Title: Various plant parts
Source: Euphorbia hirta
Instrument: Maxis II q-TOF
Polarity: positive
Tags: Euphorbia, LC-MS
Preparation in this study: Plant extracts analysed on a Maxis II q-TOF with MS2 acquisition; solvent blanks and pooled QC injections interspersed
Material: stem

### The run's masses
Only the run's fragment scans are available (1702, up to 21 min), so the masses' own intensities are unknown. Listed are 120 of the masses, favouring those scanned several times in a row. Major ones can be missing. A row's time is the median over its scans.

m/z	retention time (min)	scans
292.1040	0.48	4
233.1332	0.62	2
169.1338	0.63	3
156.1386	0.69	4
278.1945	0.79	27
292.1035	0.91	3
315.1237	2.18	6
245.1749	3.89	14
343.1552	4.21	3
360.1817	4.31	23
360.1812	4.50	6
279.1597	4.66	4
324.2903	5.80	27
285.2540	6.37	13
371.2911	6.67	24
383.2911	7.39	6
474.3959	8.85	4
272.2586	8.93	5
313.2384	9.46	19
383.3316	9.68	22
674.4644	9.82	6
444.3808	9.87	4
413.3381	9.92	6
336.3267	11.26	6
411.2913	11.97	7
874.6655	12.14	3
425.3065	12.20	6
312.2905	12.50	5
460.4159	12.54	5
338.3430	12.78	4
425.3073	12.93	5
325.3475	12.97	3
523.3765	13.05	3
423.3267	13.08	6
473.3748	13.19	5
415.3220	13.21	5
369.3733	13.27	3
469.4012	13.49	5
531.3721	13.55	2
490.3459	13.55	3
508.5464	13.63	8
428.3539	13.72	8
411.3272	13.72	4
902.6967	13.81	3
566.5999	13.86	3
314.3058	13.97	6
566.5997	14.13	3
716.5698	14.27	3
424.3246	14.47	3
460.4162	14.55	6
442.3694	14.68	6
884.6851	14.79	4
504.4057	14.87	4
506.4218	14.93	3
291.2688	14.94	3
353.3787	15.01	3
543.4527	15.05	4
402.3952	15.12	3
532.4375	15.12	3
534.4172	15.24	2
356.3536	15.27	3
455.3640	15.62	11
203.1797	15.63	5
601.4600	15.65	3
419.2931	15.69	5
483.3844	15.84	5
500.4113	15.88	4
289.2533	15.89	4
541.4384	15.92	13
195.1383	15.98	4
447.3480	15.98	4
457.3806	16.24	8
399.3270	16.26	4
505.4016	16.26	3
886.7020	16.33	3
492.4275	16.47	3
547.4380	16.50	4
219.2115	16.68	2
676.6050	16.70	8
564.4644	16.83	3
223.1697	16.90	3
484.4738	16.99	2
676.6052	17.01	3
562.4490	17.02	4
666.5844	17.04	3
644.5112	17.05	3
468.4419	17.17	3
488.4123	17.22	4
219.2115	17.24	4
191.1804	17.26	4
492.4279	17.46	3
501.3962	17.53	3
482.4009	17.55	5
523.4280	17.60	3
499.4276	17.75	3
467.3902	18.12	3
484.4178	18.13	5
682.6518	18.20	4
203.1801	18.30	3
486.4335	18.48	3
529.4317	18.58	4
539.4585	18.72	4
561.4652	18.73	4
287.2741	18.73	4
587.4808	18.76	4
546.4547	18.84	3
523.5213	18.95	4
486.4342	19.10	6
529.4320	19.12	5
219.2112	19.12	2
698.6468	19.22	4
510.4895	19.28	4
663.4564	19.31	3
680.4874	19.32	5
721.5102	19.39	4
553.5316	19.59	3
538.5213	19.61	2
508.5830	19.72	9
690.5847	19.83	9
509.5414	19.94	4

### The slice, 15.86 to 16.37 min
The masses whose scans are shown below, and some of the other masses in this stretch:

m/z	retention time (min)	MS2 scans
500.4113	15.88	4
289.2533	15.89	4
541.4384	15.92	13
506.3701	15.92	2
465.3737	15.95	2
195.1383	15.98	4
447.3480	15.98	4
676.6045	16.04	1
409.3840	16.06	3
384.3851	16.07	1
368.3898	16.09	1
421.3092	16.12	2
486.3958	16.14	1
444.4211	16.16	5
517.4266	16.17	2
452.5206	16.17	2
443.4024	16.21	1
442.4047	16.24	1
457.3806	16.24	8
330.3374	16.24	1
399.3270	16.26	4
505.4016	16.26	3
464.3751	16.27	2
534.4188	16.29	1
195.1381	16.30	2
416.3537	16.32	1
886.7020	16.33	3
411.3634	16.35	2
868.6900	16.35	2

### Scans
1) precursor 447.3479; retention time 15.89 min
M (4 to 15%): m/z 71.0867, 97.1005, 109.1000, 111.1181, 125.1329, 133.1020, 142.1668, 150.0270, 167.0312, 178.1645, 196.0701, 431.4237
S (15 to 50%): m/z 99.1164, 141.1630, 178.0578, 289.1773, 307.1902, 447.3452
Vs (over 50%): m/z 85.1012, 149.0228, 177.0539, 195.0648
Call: Ion C28H47O4+, likely [M+H]+ of C28H46O4; structure open. Class: Benzene and substituted derivatives.
Annotated peaks:
m/z 85.1012 C6H13+
m/z 97.1005 C7H13+
m/z 99.1164 C7H15+
m/z 109.1000 C8H13+
m/z 125.1329 C9H17+
m/z 141.1630 C10H21+
m/z 149.0228 C8H5O3+
m/z 177.0539 C10H9O3+
m/z 195.0648 C10H11O4+
m/z 289.1773 C18H25O3+ (loss of C10H22O)
m/z 307.1902 C18H27O4+ (loss of C10H20)
m/z 447.3452 C28H47O4+ (precursor)
Possible structures for C28H46O4 [M+H]+ (probability):
CC(CCC(=O)OCC=CCO)C1CCC2C3CCC4CC(O)CCC4(C)C3CCC12C: 0.09
CC(CC(=O)OCC(C)(C)C)C1CCC2C3C(O)CC4CC(=O)CCC4(C)C3CCC12C: 0.04
Didecyl phthalate, CCCCCCCCCCOC(=O)c1ccccc1C(=O)OCCCCCCCCCC: 0.04
other: 0.83

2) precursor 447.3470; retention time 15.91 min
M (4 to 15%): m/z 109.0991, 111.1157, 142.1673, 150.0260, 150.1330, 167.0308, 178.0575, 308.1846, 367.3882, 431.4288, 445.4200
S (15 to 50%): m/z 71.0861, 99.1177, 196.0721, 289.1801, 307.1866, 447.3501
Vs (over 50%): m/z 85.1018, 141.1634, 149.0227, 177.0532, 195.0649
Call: Ion C28H47O4+, likely [M+H]+ of C28H46O4; structure open. Class: Benzene and substituted derivatives.
Annotated peaks:
m/z 71.0861 C5H11+
m/z 85.1018 C6H13+
m/z 99.1177 C7H15+
m/z 111.1157 C8H15+
m/z 141.1634 C10H21+
m/z 149.0227 C8H5O3+
m/z 177.0532 C10H9O3+
m/z 195.0649 C10H11O4+
m/z 196.0721 C10H12O4+•
m/z 289.1801 C18H25O3+ (loss of C10H22O)
m/z 447.3501 C28H47O4+ (precursor)
Possible structures for C28H46O4 [M+H]+ (probability):
CC(CCC(=O)OCC=CCO)C1CCC2C3CCC4CC(O)CCC4(C)C3CCC12C: 0.09
CC(CC(=O)OCC(C)(C)C)C1CCC2C3C(O)CC4CC(=O)CCC4(C)C3CCC12C: 0.04
Didecyl phthalate, CCCCCCCCCCOC(=O)c1ccccc1C(=O)OCCCCCCCCCC: 0.04
other: 0.83

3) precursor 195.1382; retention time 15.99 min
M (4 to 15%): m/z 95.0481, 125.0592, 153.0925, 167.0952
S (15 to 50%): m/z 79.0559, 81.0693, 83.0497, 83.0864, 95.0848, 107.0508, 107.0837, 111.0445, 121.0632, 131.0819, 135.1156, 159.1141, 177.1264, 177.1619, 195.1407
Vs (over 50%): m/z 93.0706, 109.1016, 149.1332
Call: The ion is C12H19O2+. Possibly formed in the source.
Annotated peaks:
m/z 81.0693 C6H9+ (loss of C6H10O2)
m/z 83.0497 C5H7O+ (loss of C7H12O)
m/z 83.0864 C6H11+ (loss of C6H8O2)
m/z 93.0706 C7H9+ (loss of C5H10O2)
m/z 95.0481 C6H7O+ (loss of C6H12O)
m/z 95.0848 C7H11+ (loss of C5H8O2)
m/z 109.1016 C8H13+ (loss of C4H6O2)
m/z 111.0445 C6H7O2+ (loss of C6H12)
m/z 125.0592 C7H9O2+ (loss of C5H10)
m/z 135.1156 C10H15+ (loss of C2H4O2)
m/z 177.1264 C12H17O+ (loss of H2O)

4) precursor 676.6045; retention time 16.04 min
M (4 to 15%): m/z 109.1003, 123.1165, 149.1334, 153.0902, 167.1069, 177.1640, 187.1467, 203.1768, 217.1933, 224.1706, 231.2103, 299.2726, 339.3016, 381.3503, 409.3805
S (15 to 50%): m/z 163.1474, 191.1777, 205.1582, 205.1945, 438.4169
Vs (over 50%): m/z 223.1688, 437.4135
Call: Ion C46H78NO2+, likely [M+NH4]+ of C46H74O2; structure open.
Annotated peaks:
m/z 109.1003 C8H13+
m/z 123.1165 C9H15+
m/z 153.0902 C9H13O2+
m/z 163.1474 C12H19+
m/z 167.1069 C10H15O2+
m/z 177.1640 C13H21+
m/z 187.1467 C14H19+
m/z 191.1777 C14H23+
m/z 205.1582 C14H21O+
m/z 205.1945 C15H25+
m/z 217.1933 C16H25+
m/z 223.1688 C14H23O2+
m/z 231.2103 C17H27+
m/z 299.2726 C22H35+
m/z 339.3016 C25H39+
m/z 381.3503 C28H45+
m/z 409.3805 C30H49+
m/z 437.4135 C32H53+

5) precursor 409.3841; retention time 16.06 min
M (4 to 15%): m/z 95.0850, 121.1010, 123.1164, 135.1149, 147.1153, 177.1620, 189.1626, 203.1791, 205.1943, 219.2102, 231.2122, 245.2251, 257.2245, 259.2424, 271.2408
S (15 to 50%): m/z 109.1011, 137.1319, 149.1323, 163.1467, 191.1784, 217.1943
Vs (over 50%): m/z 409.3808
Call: The ion is C30H49+.
Annotated peaks:
m/z 95.0850 C7H11+
m/z 109.1011 C8H13+
m/z 121.1010 C9H13+
m/z 123.1164 C9H15+
m/z 137.1319 C10H17+
m/z 147.1153 C11H15+
m/z 163.1467 C12H19+
m/z 177.1620 C13H21+
m/z 189.1626 C14H21+
m/z 191.1784 C14H23+
m/z 203.1791 C15H23+
m/z 205.1943 C15H25+
m/z 217.1943 C16H25+ (loss of C14H24)
m/z 219.2102 C16H27+ (loss of C14H22)
m/z 245.2251 C18H29+ (loss of C12H20)
m/z 257.2245 C19H29+ (loss of C11H20)
m/z 259.2424 C19H31+ (loss of C11H18)
m/z 271.2408 C20H31+ (loss of C10H18)
m/z 409.3808 C30H49+ (precursor)

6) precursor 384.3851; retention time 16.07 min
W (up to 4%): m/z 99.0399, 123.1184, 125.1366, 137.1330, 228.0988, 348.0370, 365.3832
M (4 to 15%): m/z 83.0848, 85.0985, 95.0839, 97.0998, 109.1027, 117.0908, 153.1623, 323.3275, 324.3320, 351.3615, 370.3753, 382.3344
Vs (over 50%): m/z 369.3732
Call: The ion is C24H50NO2+.

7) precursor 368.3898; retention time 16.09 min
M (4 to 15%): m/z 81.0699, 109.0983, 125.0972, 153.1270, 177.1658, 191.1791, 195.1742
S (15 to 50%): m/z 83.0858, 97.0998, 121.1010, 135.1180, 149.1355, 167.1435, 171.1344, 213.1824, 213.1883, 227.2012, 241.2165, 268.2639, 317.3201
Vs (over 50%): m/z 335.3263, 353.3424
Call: Low-mass fragments fit 167.1435 C11H19O+, 121.1010 C9H13+, 97.0998 C7H13+, 83.0858 C6H11+, 81.0699 C6H9+.

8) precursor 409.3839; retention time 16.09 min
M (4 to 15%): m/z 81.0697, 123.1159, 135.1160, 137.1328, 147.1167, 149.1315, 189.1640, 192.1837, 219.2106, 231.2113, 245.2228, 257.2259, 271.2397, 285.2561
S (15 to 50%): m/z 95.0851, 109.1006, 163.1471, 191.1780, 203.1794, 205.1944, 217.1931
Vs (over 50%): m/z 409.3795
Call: The ion is C30H49+.
Annotated peaks:
m/z 81.0697 C6H9+
m/z 95.0851 C7H11+
m/z 109.1006 C8H13+
m/z 123.1159 C9H15+
m/z 135.1160 C10H15+
m/z 137.1328 C10H17+
m/z 147.1167 C11H15+
m/z 163.1471 C12H19+
m/z 189.1640 C14H21+
m/z 191.1780 C14H23+
m/z 203.1794 C15H23+
m/z 205.1944 C15H25+
m/z 217.1931 C16H25+ (loss of C14H24)
m/z 219.2106 C16H27+ (loss of C14H22)
m/z 231.2113 C17H27+ (loss of C13H22)
m/z 257.2259 C19H29+ (loss of C11H20)
m/z 271.2397 C20H31+ (loss of C10H18)
m/z 285.2561 C21H33+ (loss of C9H16)
m/z 409.3795 C30H49+ (precursor)

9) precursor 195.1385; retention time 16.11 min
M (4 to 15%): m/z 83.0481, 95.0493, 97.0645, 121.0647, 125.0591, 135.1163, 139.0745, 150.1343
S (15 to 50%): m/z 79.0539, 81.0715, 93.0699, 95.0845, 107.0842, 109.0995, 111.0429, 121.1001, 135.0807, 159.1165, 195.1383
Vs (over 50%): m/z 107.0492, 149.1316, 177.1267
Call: The ion is C12H19O2+.
Annotated peaks:
m/z 79.0539 C6H7+ (loss of C6H12O2)
m/z 83.0481 C5H7O+ (loss of C7H12O)
m/z 93.0699 C7H9+ (loss of C5H10O2)
m/z 95.0493 C6H7O+ (loss of C6H12O)
m/z 95.0845 C7H11+ (loss of C5H8O2)
m/z 97.0645 C6H9O+ (loss of C6H10O)
m/z 107.0492 C7H7O+ (loss of C5H12O)
m/z 107.0842 C8H11+ (loss of C4H8O2)
m/z 111.0429 C6H7O2+ (loss of C6H12)
m/z 121.0647 C8H9O+ (loss of C4H10O)
m/z 121.1001 C9H13+ (loss of C3H6O2)
m/z 125.0591 C7H9O2+ (loss of C5H10)
m/z 135.0807 C9H11O+ (loss of C3H8O)
m/z 135.1163 C10H15+ (loss of C2H4O2)
m/z 139.0745 C8H11O2+ (loss of C4H8)
m/z 159.1165 C12H15+ (loss of 2 H2O)
m/z 177.1267 C12H17O+ (loss of H2O)
m/z 195.1383 C12H19O2+ (precursor)

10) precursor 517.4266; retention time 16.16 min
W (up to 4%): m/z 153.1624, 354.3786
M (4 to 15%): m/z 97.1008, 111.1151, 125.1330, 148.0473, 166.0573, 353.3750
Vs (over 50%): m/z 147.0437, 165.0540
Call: The ion is C33H57O4+.
Annotated peaks:
m/z 97.1008 C7H13+
m/z 125.1330 C9H17+
m/z 147.0437 C9H7O2+
m/z 165.0540 C9H9O3+
m/z 353.3750 C24H49O+ (loss of C9H8O3)

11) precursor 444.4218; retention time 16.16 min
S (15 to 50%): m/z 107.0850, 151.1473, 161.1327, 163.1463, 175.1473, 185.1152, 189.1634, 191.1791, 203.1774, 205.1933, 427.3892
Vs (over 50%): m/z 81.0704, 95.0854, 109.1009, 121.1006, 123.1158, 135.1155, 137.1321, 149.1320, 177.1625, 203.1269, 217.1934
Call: The ion is C30H54NO+. Class: Prenol lipids.
Annotated peaks:
m/z 81.0704 C6H9+
m/z 95.0854 C7H11+
m/z 107.0850 C8H11+
m/z 109.1009 C8H13+
m/z 121.1006 C9H13+
m/z 123.1158 C9H15+
m/z 135.1155 C10H15+
m/z 137.1321 C10H17+
m/z 151.1473 C11H19+
m/z 161.1327 C12H17+
m/z 175.1473 C13H19+
m/z 177.1625 C13H21+
m/z 189.1634 C14H21+
m/z 191.1791 C14H23+
m/z 203.1774 C15H23+
m/z 205.1933 C15H25+
m/z 217.1934 C16H25+
m/z 427.3892 C30H51O+ (loss of NH3)
Possible structures (probability):
2,3-Oxidosqualene, CC(C)=CCCC(C)=CCCC(C)=CCCC=C(C)CCC=C(C)CCC1OC1(C)C as [M+NH4]+: 0.26
CC(C)=CCCC(C)(O)C1CCC2(C)C1CCC1C3(C)CCC(N)C(C)(C)C3CCC12C as [M+H]+: 0.04
other: 0.70

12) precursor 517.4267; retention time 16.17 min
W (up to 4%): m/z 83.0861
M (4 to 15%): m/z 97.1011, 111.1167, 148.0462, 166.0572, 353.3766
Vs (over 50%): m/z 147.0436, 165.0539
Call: The ion is C33H57O4+.
Annotated peaks:
m/z 97.1011 C7H13+
m/z 111.1167 C8H15+
m/z 147.0436 C9H7O2+
m/z 165.0539 C9H9O3+
m/z 353.3766 C24H49O+ (loss of C9H8O3)

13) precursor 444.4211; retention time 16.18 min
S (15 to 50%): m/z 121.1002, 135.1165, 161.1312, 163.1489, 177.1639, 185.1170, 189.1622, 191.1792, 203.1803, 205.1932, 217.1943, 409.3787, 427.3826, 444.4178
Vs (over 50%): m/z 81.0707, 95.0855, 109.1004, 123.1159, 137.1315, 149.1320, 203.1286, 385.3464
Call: The ion is C30H54NO+. Class: Prenol lipids.
Annotated peaks:
m/z 81.0707 C6H9+
m/z 95.0855 C7H11+
m/z 109.1004 C8H13+
m/z 121.1002 C9H13+
m/z 123.1159 C9H15+
m/z 135.1165 C10H15+
m/z 137.1315 C10H17+
m/z 161.1312 C12H17+
m/z 177.1639 C13H21+
m/z 189.1622 C14H21+
m/z 191.1792 C14H23+
m/z 203.1803 C15H23+
m/z 205.1932 C15H25+
m/z 217.1943 C16H25+
m/z 385.3464 C27H45O+ (loss of C3H9N)
m/z 409.3787 C30H49+ (loss of H2O + NH3)
m/z 444.4178 C30H54NO+ (precursor)
Possible structures (probability):
2,3-Oxidosqualene, CC(C)=CCCC(C)=CCCC(C)=CCCC=C(C)CCC=C(C)CCC1OC1(C)C as [M+NH4]+: 0.26
CC(C)=CCCC(C)(O)C1CCC2(C)C1CCC1C3(C)CCC(N)C(C)(C)C3CCC12C as [M+H]+: 0.04
other: 0.70

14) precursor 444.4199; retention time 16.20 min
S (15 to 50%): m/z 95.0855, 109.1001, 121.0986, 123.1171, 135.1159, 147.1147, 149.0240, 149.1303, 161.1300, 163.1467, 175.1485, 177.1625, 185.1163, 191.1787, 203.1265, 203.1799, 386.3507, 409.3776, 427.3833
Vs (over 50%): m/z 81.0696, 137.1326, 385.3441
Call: The ion is C30H54NO+.
Annotated peaks:
m/z 81.0696 C6H9+
m/z 95.0855 C7H11+
m/z 109.1001 C8H13+
m/z 123.1171 C9H15+
m/z 135.1159 C10H15+
m/z 137.1326 C10H17+
m/z 163.1467 C12H19+
m/z 175.1485 C13H19+
m/z 177.1625 C13H21+
m/z 191.1787 C14H23+
m/z 203.1799 C15H23+
m/z 385.3441 C27H45O+ (loss of C3H9N)
m/z 386.3507 C27H46O+•

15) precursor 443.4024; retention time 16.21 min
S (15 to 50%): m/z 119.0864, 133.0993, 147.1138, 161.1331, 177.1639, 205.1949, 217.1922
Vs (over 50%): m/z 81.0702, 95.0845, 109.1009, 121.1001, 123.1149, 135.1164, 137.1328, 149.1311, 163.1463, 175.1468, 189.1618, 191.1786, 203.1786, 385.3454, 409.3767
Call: Candidate ion formulas, none certain: C29H51N2O+ 0.18. Low-mass fragments fit 161.1331 C12H17+, 137.1328 C10H17+, 135.1164 C10H15+, 119.0864 C9H11+, 109.1009 C8H13+, 81.0702 C6H9+.

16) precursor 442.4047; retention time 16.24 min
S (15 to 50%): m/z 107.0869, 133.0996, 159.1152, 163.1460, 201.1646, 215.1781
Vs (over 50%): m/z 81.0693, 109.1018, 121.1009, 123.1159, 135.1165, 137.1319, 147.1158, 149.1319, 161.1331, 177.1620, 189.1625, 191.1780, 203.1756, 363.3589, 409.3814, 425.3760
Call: Best ion formula, uncertain: C30H52NO+. Class: Prenol lipids.
Annotated peaks:
m/z 81.0693 C6H9+
m/z 109.1018 C8H13+
m/z 121.1009 C9H13+
m/z 123.1159 C9H15+
m/z 133.0996 C10H13+
m/z 135.1165 C10H15+
m/z 137.1319 C10H17+
m/z 147.1158 C11H15+
m/z 159.1152 C12H15+
m/z 161.1331 C12H17+
m/z 177.1620 C13H21+
m/z 189.1625 C14H21+
m/z 191.1780 C14H23+
m/z 201.1646 C15H21+
m/z 215.1781 C16H23+
m/z 363.3589 C25H47O+ (loss of C5H5N)
m/z 425.3760 C30H49O+ (loss of NH3)

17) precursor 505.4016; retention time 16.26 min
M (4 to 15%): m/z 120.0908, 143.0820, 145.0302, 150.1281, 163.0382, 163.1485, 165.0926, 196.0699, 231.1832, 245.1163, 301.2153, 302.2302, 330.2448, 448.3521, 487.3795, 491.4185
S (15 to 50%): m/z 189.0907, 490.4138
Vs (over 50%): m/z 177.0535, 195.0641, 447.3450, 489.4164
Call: The ion is C30H53N2O4+. Another ion of the same compound would help confirm this.
Annotated peaks:
m/z 143.0820 C6H11N2O2+
m/z 150.1281 C10H16N+
m/z 163.0382 C9H7O3+
m/z 163.1485 C12H19+
m/z 177.0535 C10H9O3+
m/z 189.0907 C12H13O2+
m/z 195.0641 C10H11O4+
m/z 231.1832 C15H23N2+
m/z 245.1163 C15H17O3+
m/z 301.2153 C20H29O2+
m/z 302.2302 C16H32NO4+
m/z 447.3450 C28H47O4+ (loss of C2H6N2)

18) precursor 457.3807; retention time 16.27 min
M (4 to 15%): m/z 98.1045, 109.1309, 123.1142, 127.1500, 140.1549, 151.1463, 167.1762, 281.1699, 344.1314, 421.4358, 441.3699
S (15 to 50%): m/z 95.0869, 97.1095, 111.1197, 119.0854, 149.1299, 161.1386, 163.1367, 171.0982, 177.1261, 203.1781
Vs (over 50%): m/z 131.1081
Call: The ion is C29H49N2O2+. Another ion of the same compound would help confirm this.

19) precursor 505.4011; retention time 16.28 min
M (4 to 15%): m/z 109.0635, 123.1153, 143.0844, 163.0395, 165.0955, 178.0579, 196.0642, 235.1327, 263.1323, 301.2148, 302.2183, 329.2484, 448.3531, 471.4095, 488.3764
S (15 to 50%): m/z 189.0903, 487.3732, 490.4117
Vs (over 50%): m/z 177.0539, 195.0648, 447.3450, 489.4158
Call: The ion is C30H53N2O4+. Another ion of the same compound would help confirm this.
Annotated peaks:
m/z 109.0635 C7H9O+
m/z 123.1153 C9H15+
m/z 143.0844 C11H11+
m/z 163.0395 C9H7O3+
m/z 177.0539 C10H9O3+
m/z 189.0903 C12H13O2+
m/z 195.0648 C10H11O4+
m/z 235.1327 C14H19O3+
m/z 301.2148 C20H29O2+
m/z 329.2484 C22H33O2+ (loss of C8H20N2O2)
m/z 447.3450 C28H47O4+ (loss of C2H6N2)
m/z 448.3531 C28H48O4+•

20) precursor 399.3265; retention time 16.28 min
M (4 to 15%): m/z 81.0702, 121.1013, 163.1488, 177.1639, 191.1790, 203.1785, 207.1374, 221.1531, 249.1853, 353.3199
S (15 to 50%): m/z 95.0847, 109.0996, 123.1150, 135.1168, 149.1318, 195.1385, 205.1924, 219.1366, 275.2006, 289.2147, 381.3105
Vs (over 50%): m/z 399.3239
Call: Ion C27H43O2+, likely [M+H]+ of C27H42O2; structure open.
Annotated peaks:
m/z 81.0702 C6H9+
m/z 95.0847 C7H11+
m/z 121.1013 C9H13+
m/z 135.1168 C10H15+
m/z 163.1488 C12H19+
m/z 177.1639 C13H21+
m/z 191.1790 C14H23+
m/z 195.1385 C12H19O2+
m/z 203.1785 C15H23+ (loss of C12H20O2)
m/z 207.1374 C13H19O2+ (loss of C14H24)
m/z 219.1366 C14H19O2+ (loss of C13H24)
m/z 221.1531 C14H21O2+ (loss of C13H22)
m/z 249.1853 C16H25O2+ (loss of C11H18)
m/z 275.2006 C18H27O2+ (loss of C9H16)
m/z 289.2147 C19H29O2+ (loss of C8H14)
m/z 353.3199 C26H41+ (loss of CH2O2)
m/z 399.3239 C27H43O2+ (precursor)

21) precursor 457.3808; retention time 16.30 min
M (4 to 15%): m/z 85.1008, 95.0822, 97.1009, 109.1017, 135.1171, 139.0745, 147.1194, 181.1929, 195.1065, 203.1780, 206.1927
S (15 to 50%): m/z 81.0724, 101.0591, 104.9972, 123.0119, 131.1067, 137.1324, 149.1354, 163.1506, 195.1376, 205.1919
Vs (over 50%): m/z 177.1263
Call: Best ion formula, uncertain: C29H49N2O2+.
Annotated peaks:
m/z 85.1008 C6H13+
m/z 97.1009 C7H13+
m/z 101.0591 C5H9O2+
m/z 109.1017 C8H13+
m/z 131.1067 C7H15O2+
m/z 135.1171 C10H15+
m/z 137.1324 C10H17+
m/z 139.0745 C8H11O2+
m/z 177.1263 C12H17O+
m/z 195.1376 C12H19O2+
m/z 203.1780 C15H23+
m/z 205.1919 C10H25N2O2+
Possible structures for C29H48N2O2 [M+H]+ (probability):
Pachystermine A, CC(C)C1CN(C2CCC3(C)C(CCC4C3CCC3(C)C4CCC3C(C)N(C)C)C2=O)C1=O: 0.14
other: 0.86

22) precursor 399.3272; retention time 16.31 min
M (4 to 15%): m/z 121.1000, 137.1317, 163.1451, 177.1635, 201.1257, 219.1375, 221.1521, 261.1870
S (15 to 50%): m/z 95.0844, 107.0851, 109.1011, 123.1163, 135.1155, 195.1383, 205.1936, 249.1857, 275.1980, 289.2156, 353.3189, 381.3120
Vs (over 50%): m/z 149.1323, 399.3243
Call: The ion is C27H43O2+.
Annotated peaks:
m/z 95.0844 C7H11+
m/z 107.0851 C8H11+
m/z 109.1011 C8H13+
m/z 121.1000 C9H13+
m/z 123.1163 C9H15+
m/z 135.1155 C10H15+
m/z 137.1317 C10H17+
m/z 177.1635 C13H21+
m/z 195.1383 C12H19O2+
m/z 201.1257 C14H17O+ (loss of C13H26O)
m/z 205.1936 C15H25+ (loss of C12H18O2)
m/z 219.1375 C14H19O2+ (loss of C13H24)
m/z 221.1521 C14H21O2+ (loss of C13H22)
m/z 249.1857 C16H25O2+ (loss of C11H18)
m/z 275.1980 C18H27O2+ (loss of C9H16)
m/z 289.2156 C19H29O2+ (loss of C8H14)
m/z 353.3189 C26H41+ (loss of CH2O2)
m/z 381.3120 C27H41O+ (loss of H2O)
m/z 399.3243 C27H43O2+ (precursor)

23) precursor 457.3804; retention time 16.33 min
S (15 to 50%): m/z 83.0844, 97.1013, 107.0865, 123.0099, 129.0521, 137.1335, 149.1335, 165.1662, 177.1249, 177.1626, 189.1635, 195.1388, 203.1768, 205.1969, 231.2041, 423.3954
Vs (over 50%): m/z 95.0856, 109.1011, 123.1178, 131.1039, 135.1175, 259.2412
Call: The ion is C29H49N2O2+. Another ion of the same compound would help confirm this.

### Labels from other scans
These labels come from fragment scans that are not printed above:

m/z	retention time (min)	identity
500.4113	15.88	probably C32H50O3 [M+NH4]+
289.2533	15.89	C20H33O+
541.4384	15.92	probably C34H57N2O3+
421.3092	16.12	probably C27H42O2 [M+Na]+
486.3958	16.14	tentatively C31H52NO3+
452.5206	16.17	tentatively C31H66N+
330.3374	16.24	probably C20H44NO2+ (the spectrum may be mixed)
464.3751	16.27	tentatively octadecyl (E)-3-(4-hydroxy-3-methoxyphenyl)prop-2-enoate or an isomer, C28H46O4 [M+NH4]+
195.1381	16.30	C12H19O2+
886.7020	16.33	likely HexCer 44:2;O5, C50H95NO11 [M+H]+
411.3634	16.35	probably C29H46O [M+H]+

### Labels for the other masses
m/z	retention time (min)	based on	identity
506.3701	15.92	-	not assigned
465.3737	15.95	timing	probably [M+H-H2O]+ of the molecule that gives 500.4113 (C32H50O3)
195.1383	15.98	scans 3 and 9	C12H19O2+
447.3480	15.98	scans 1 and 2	probably C28H46O4 [M+H]+
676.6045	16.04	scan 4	probably C46H74O2 [M+NH4]+
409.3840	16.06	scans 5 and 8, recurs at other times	C30H49+ (perhaps background, or a peak's tail)
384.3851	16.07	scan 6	probably C24H50NO2+
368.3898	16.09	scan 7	not assigned
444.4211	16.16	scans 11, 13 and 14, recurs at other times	C30H54NO+ (perhaps background, or a peak's tail)
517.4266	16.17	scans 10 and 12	C33H57O4+
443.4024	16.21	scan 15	not assigned
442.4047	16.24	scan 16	tentatively C30H52NO+
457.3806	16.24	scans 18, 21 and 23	probably C29H49N2O2+
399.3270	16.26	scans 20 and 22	probably C27H42O2 [M+H]+
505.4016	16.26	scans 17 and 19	probably C30H53N2O4+
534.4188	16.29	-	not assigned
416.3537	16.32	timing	probably [M+NH4]+ of the molecule that gives 399.3270 (C27H42O2)
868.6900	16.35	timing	probably [M+H-H2O]+ of the molecule that gives 886.7020 (likely HexCer 44:2;O5)

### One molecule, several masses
- At 15.88 min, 2 masses probably come from one molecule, C32H50O3: 500.4113 [M+NH4]+ and 465.3737 [M+H-H2O]+.
- At 16.26 min, 2 masses probably come from one molecule, C27H42O2: 399.3270 [M+H]+ and 416.3537 [M+NH4]+.
- At 16.33 min, 2 masses probably come from one molecule, likely HexCer 44:2;O5 (C50H95NO11): 886.7020 [M+H]+ and 868.6900 [M+H-H2O]+.